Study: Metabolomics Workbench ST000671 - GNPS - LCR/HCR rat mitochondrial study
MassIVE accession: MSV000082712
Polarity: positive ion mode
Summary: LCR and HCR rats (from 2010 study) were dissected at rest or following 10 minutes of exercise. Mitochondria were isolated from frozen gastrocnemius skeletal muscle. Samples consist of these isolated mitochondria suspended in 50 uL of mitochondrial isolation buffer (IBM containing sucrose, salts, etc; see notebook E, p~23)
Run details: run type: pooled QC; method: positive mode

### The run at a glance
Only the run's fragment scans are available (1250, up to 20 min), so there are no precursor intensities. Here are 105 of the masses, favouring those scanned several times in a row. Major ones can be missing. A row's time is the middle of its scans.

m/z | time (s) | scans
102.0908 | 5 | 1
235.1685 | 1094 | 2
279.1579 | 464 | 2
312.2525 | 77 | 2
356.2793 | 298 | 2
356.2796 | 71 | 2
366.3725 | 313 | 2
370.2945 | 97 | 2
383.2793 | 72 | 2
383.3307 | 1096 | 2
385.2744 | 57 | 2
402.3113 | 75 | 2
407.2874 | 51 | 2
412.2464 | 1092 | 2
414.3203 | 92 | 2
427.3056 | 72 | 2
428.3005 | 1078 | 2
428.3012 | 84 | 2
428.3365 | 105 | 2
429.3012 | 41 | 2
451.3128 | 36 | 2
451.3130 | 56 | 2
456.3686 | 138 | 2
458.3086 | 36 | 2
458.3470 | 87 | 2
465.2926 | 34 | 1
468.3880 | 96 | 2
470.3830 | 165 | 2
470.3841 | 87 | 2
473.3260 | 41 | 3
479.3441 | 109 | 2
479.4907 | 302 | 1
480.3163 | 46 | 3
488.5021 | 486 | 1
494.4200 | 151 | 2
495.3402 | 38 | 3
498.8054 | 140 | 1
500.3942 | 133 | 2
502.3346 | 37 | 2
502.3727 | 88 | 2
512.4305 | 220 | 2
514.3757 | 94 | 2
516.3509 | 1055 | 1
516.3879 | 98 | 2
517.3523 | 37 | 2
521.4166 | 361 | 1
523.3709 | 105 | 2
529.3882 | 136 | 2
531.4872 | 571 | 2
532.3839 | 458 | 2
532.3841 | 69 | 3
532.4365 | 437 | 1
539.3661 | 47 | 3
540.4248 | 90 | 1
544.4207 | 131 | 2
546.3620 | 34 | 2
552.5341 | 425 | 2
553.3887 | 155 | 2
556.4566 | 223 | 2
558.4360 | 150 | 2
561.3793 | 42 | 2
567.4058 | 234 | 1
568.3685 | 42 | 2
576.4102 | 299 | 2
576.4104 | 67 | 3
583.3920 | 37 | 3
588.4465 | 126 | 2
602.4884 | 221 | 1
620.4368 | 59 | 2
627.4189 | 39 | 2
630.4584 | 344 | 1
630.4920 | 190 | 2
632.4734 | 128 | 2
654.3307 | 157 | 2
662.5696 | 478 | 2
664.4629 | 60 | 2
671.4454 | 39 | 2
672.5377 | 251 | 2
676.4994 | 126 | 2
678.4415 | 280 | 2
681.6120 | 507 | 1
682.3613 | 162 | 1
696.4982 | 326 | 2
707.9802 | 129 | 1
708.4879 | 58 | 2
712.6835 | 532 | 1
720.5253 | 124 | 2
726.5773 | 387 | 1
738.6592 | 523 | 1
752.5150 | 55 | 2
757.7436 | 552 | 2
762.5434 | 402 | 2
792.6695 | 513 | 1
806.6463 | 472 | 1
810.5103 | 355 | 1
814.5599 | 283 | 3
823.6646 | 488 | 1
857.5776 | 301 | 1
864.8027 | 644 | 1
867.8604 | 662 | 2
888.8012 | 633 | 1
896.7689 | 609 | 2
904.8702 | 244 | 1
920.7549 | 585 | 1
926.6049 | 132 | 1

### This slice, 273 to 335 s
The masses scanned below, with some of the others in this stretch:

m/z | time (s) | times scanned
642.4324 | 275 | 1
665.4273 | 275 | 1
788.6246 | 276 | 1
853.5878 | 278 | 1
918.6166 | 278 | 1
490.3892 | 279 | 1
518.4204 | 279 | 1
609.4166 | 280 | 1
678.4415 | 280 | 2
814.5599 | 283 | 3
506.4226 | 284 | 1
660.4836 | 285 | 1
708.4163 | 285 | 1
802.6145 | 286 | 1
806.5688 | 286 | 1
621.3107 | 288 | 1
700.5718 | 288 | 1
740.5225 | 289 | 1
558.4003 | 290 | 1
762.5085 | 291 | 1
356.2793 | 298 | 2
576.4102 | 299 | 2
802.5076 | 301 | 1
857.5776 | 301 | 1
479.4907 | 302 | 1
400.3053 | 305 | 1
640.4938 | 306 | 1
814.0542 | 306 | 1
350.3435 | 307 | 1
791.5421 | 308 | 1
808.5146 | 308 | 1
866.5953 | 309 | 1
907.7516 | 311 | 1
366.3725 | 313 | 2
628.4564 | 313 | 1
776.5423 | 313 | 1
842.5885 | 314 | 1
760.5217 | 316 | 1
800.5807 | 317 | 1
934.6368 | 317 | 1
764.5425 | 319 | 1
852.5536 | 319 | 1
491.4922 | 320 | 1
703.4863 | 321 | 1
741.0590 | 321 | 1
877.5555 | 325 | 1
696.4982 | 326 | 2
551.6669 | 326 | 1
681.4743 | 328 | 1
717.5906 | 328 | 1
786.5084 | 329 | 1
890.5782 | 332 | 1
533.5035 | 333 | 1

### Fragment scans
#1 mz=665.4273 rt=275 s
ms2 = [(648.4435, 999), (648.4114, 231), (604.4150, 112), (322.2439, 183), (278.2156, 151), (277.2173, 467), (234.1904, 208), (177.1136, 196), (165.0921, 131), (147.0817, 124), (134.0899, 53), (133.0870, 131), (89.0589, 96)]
Small ions: 165.0921 C10H13O2+, 133.0870 C6H13O3+, 89.0589 C4H9O2+.

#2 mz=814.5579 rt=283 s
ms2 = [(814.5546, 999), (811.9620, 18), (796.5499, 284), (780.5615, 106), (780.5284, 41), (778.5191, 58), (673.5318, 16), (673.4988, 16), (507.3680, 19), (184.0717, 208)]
Best ion formula, uncertain: C44H81NO10P+. Estimated probability 0.83. Class: Glycerophospholipids.
Peaks: 507.3680 C30H51O6+; 673.5318 C42H74O4P+; 778.5191 C44H75O9P+•; 780.5284 C44H77O9P+•; 796.5499 C44H79NO9P+ (loss of H2O); 814.5546 C44H81NO10P+ (precursor)

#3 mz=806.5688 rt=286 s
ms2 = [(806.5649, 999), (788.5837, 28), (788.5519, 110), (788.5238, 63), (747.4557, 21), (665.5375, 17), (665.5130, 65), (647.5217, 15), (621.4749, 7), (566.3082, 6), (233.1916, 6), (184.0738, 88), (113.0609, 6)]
PC 38:6, C46H80NO8P, [M+H]+; phosphatidylcholine by its class-specific fragments. Sum composition; the individual chains are not resolved.
Peaks: 184.0738 C5H15NO4P+; 233.1916 C16H25O+; 806.5649 C46H81NO8P+ (precursor)

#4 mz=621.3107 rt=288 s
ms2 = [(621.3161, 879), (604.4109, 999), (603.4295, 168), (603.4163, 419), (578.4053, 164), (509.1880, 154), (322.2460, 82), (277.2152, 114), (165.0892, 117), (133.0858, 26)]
The ion is C33H51O7P2+. A better scan would help confirm this.

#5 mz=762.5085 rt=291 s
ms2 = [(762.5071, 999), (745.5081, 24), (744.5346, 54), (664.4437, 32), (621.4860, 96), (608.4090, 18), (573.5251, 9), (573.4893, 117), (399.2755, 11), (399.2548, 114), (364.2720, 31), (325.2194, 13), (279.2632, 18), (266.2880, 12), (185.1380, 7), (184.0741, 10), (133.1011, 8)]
Best ion formula, uncertain: C41H74NNaO8P+. Another ion of the same compound would help confirm this. Estimated probability 0.52.
Peaks: 133.1011 C10H13+; 399.2548 C25H35O4+; 762.5071 C41H74NNaO8P+ (precursor)

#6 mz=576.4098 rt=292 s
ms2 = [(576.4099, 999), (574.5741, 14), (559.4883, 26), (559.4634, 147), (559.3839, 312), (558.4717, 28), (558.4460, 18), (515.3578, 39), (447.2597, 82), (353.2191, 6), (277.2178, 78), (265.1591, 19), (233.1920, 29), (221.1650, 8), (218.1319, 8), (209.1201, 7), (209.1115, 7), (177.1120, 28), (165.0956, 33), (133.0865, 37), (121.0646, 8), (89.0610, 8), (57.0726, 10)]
Best ion formula, uncertain: C30H58NO9+. This spectrum alone may not be enough to confirm it. Estimated probability 0.67.
Peaks: 133.0865 C6H13O3+; 177.1120 C8H17O4+; 265.1591 C19H21O+; 277.2178 C18H29O2+; 447.2597 C22H39O9+; 515.3578 C28H51O8+ (loss of C2H7NO); 559.3839 C30H55O9+ (loss of NH3); 576.4099 C30H58NO9+ (precursor)
Structure candidates for C30H54O9 [M+NH4]+, most likely first: Anapoe-X-114, CC(C)(C)CC(C)(C)c1ccc(OCCOCCOCCOCCOCCOCCOCCOCCO)cc1: 28%; CCCCCCCCc1ccc(OCCOCCOCCOCCOCCOCCOCCOCCO)cc1: 19%; other: 53%

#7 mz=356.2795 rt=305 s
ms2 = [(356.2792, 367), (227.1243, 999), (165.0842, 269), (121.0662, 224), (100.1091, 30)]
The ion is C20H38NO4+. A better scan would help confirm this.

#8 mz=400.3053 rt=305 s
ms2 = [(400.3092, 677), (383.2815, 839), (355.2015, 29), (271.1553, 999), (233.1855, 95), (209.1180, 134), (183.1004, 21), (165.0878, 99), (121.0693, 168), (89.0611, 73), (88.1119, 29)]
Candidate ion formulas, none certain: C22H42NO5+ 0.86. Top candidate: [M+NH4]+ of C22H38O5. Assuming C22H42NO5+: peaks explained: 383.2815 C22H39O5+, 271.1553 C14H23O5+, 209.1180 C12H17O3+. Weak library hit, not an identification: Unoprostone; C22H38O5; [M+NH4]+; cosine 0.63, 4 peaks.

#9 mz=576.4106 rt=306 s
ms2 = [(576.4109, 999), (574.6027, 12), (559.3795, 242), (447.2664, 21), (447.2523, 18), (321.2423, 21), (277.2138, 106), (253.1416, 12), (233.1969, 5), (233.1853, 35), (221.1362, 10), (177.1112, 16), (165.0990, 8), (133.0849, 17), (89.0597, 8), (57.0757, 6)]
Best ion formula, uncertain: C30H58NO9+. This spectrum alone may not be enough to confirm it.

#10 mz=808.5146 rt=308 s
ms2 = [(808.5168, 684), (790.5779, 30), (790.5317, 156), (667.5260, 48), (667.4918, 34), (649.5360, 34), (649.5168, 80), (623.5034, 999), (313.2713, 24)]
Level 3: PS 38:6 | C44H74NO10P | [M+H]+. Sum composition; the individual chains are not resolved.
Peaks: 649.5168 C43H69O4+; 808.5168 C44H75NO10P+ (precursor)

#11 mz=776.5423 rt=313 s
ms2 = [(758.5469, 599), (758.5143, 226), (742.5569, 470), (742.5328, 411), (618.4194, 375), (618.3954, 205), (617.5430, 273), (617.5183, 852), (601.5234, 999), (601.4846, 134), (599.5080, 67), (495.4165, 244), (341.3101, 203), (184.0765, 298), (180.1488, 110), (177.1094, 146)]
Tentatively the lipid PS 35:1 (C41H78NO10P, [M+H]+). Estimated probability 0.54.
Peaks: 184.0765 C12H10NO+; 341.3101 C24H39N+•; 495.4165 C27H60O5P+; 601.4846 C38H65O5+; 617.5183 C39H69O5+; 758.5143 C41H75O10P+•

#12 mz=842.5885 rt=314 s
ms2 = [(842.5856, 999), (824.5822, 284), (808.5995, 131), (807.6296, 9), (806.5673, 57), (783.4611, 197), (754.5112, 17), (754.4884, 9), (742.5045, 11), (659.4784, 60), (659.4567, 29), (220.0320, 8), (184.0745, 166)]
Losses from the precursor: H2O to 824.5822, H2S to 808.5995, 2 H2O to 806.5673.

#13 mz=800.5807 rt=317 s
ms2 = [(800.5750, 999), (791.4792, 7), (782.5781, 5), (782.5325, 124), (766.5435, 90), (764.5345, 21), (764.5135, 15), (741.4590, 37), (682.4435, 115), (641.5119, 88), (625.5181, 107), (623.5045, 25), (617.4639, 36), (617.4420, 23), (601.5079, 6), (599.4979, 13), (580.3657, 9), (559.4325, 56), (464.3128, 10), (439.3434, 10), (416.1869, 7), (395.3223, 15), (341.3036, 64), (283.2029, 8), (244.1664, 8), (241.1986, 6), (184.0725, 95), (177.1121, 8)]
Best ion formula, uncertain: C44H83NO9P+. Estimated probability 0.56.
Peaks: 184.0725 C5H15NO4P+; 283.2029 C13H32O4P+; 341.3036 C21H41O3+; 439.3434 C26H47O5+; 464.3128 C23H47NO6P+; 764.5345 C44H77O8P+•; 766.5435 C43H77NO8P+; 800.5750 C44H83NO9P+ (precursor)

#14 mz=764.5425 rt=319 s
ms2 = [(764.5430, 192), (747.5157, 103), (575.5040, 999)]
Best ion formula, uncertain: C40H79NO10P+. Estimated probability 0.68. Class: Glycerophospholipids.
Peaks: 575.5040 C37H67O4+; 747.5157 C40H76O10P+ (loss of NH3); 764.5430 C40H79NO10P+ (precursor)

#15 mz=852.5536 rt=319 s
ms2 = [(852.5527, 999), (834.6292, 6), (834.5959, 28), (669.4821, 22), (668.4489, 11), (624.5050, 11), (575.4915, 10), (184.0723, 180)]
PC 42:11, C50H78NO8P, [M+H]+; phosphatidylcholine by its class-specific fragments.
Peaks: 184.0723 C5H15NO4P+; 852.5527 C50H79NO8P+ (precursor)

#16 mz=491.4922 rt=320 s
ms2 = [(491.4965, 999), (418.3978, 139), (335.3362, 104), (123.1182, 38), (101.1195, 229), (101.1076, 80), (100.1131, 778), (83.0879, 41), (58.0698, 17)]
Ion C32H63N2O+, likely [M+H]+ of C32H62N2O; structure open. Estimated probability 0.81.
Peaks: 100.1131 C6H14N+; 101.1076 C5H13N2+; 491.4965 C32H63N2O+ (precursor)
Structure candidates for C32H62N2O [M+H]+, most likely first: CCCCCCCCC=CCCCCCCCCCCCCC(=O)NC1CC(C)(C)NC(C)(C)C1 (in silico): 13%; other: 87%

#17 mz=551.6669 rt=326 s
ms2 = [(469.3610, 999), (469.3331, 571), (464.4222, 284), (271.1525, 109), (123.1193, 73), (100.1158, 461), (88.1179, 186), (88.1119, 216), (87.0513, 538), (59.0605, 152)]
Small ions: 88.1119 C5H14N+, 59.0605 C2H7N2+.

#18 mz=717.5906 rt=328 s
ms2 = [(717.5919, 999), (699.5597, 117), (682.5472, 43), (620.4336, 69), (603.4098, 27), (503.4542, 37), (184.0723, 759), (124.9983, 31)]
[M+H]+ of SM 35:1;O2, C40H81N2O6P (rule-based lipid annotation). Only the total of carbons and double bonds is known.
Peaks: 124.9983 C4HN2O3+; 184.0723 C5H15NO4P+; 717.5919 C40H82N2O6P+ (precursor)

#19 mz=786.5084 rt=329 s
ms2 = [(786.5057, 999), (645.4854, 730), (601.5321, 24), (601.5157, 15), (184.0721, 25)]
Fragments are those of a phosphatidylethanolamine. Mass fits PE 40:9, C45H72NO8P, as [M+H]+. Only the total of carbons and double bonds is known.

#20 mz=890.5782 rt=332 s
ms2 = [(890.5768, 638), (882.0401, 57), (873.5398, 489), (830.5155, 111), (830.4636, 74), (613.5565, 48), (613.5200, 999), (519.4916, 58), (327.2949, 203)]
The ion is C46H85NO13P+. Estimated probability 0.99. Class: Glycerophospholipids.
Peaks: 613.5200 C40H69O4+; 613.5565 C41H73O3+; 830.5155 C43H77NO12P+ (loss of C3H8O); 890.5768 C46H85NO13P+ (precursor)

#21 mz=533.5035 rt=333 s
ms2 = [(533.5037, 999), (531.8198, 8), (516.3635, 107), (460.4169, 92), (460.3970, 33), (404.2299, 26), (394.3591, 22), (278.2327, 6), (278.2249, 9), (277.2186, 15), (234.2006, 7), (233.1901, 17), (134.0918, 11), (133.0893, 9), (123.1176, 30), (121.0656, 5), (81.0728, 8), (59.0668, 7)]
Small ions: 123.1176 C9H15+, 121.0656 C8H9O+.

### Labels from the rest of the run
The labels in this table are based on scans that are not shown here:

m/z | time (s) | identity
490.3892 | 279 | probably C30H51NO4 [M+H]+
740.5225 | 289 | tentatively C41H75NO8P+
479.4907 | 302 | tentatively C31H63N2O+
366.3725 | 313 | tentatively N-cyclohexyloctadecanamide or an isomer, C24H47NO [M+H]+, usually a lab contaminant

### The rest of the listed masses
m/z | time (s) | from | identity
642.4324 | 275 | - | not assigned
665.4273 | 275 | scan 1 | not assigned
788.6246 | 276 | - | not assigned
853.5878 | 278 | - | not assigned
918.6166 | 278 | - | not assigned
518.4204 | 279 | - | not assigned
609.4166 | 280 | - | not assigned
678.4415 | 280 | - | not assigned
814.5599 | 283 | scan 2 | tentatively C44H81NO10P+
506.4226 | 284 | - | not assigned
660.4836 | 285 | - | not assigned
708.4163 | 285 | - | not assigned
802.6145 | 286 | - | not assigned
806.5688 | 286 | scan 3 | PC 38:6, C46H80NO8P [M+H]+
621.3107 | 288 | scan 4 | probably C33H51O7P2+
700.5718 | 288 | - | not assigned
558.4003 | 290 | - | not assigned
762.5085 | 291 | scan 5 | tentatively C41H74NNaO8P+
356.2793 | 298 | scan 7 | probably C20H38NO4+
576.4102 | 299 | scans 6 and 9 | tentatively C30H58NO9+
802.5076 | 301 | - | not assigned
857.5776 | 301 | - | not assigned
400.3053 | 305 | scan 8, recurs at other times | not assigned (perhaps background, or a peak's tail)
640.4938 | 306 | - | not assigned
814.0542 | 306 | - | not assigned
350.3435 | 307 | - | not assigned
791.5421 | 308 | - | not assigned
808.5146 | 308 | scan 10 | PS 38:6, C44H74NO10P [M+H]+
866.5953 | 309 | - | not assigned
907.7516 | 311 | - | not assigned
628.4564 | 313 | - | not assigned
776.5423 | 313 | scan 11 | tentatively PS 35:1, C41H78NO10P [M+H]+
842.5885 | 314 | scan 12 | not assigned
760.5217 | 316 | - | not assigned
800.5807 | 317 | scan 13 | tentatively C44H83NO9P+
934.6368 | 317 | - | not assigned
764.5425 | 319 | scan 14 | tentatively C40H79NO10P+
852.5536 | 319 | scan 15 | PC 42:11, C50H78NO8P [M+H]+
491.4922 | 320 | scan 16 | probably C32H62N2O [M+H]+
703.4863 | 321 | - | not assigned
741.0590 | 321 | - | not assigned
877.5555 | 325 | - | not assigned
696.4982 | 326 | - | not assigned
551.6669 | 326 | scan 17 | not assigned
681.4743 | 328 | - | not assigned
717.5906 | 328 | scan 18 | SM 35:1;O2, C40H81N2O6P [M+H]+
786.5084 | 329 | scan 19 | PE 40:9, C45H72NO8P [M+H]+
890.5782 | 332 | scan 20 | C46H85NO13P+
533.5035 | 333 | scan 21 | not assigned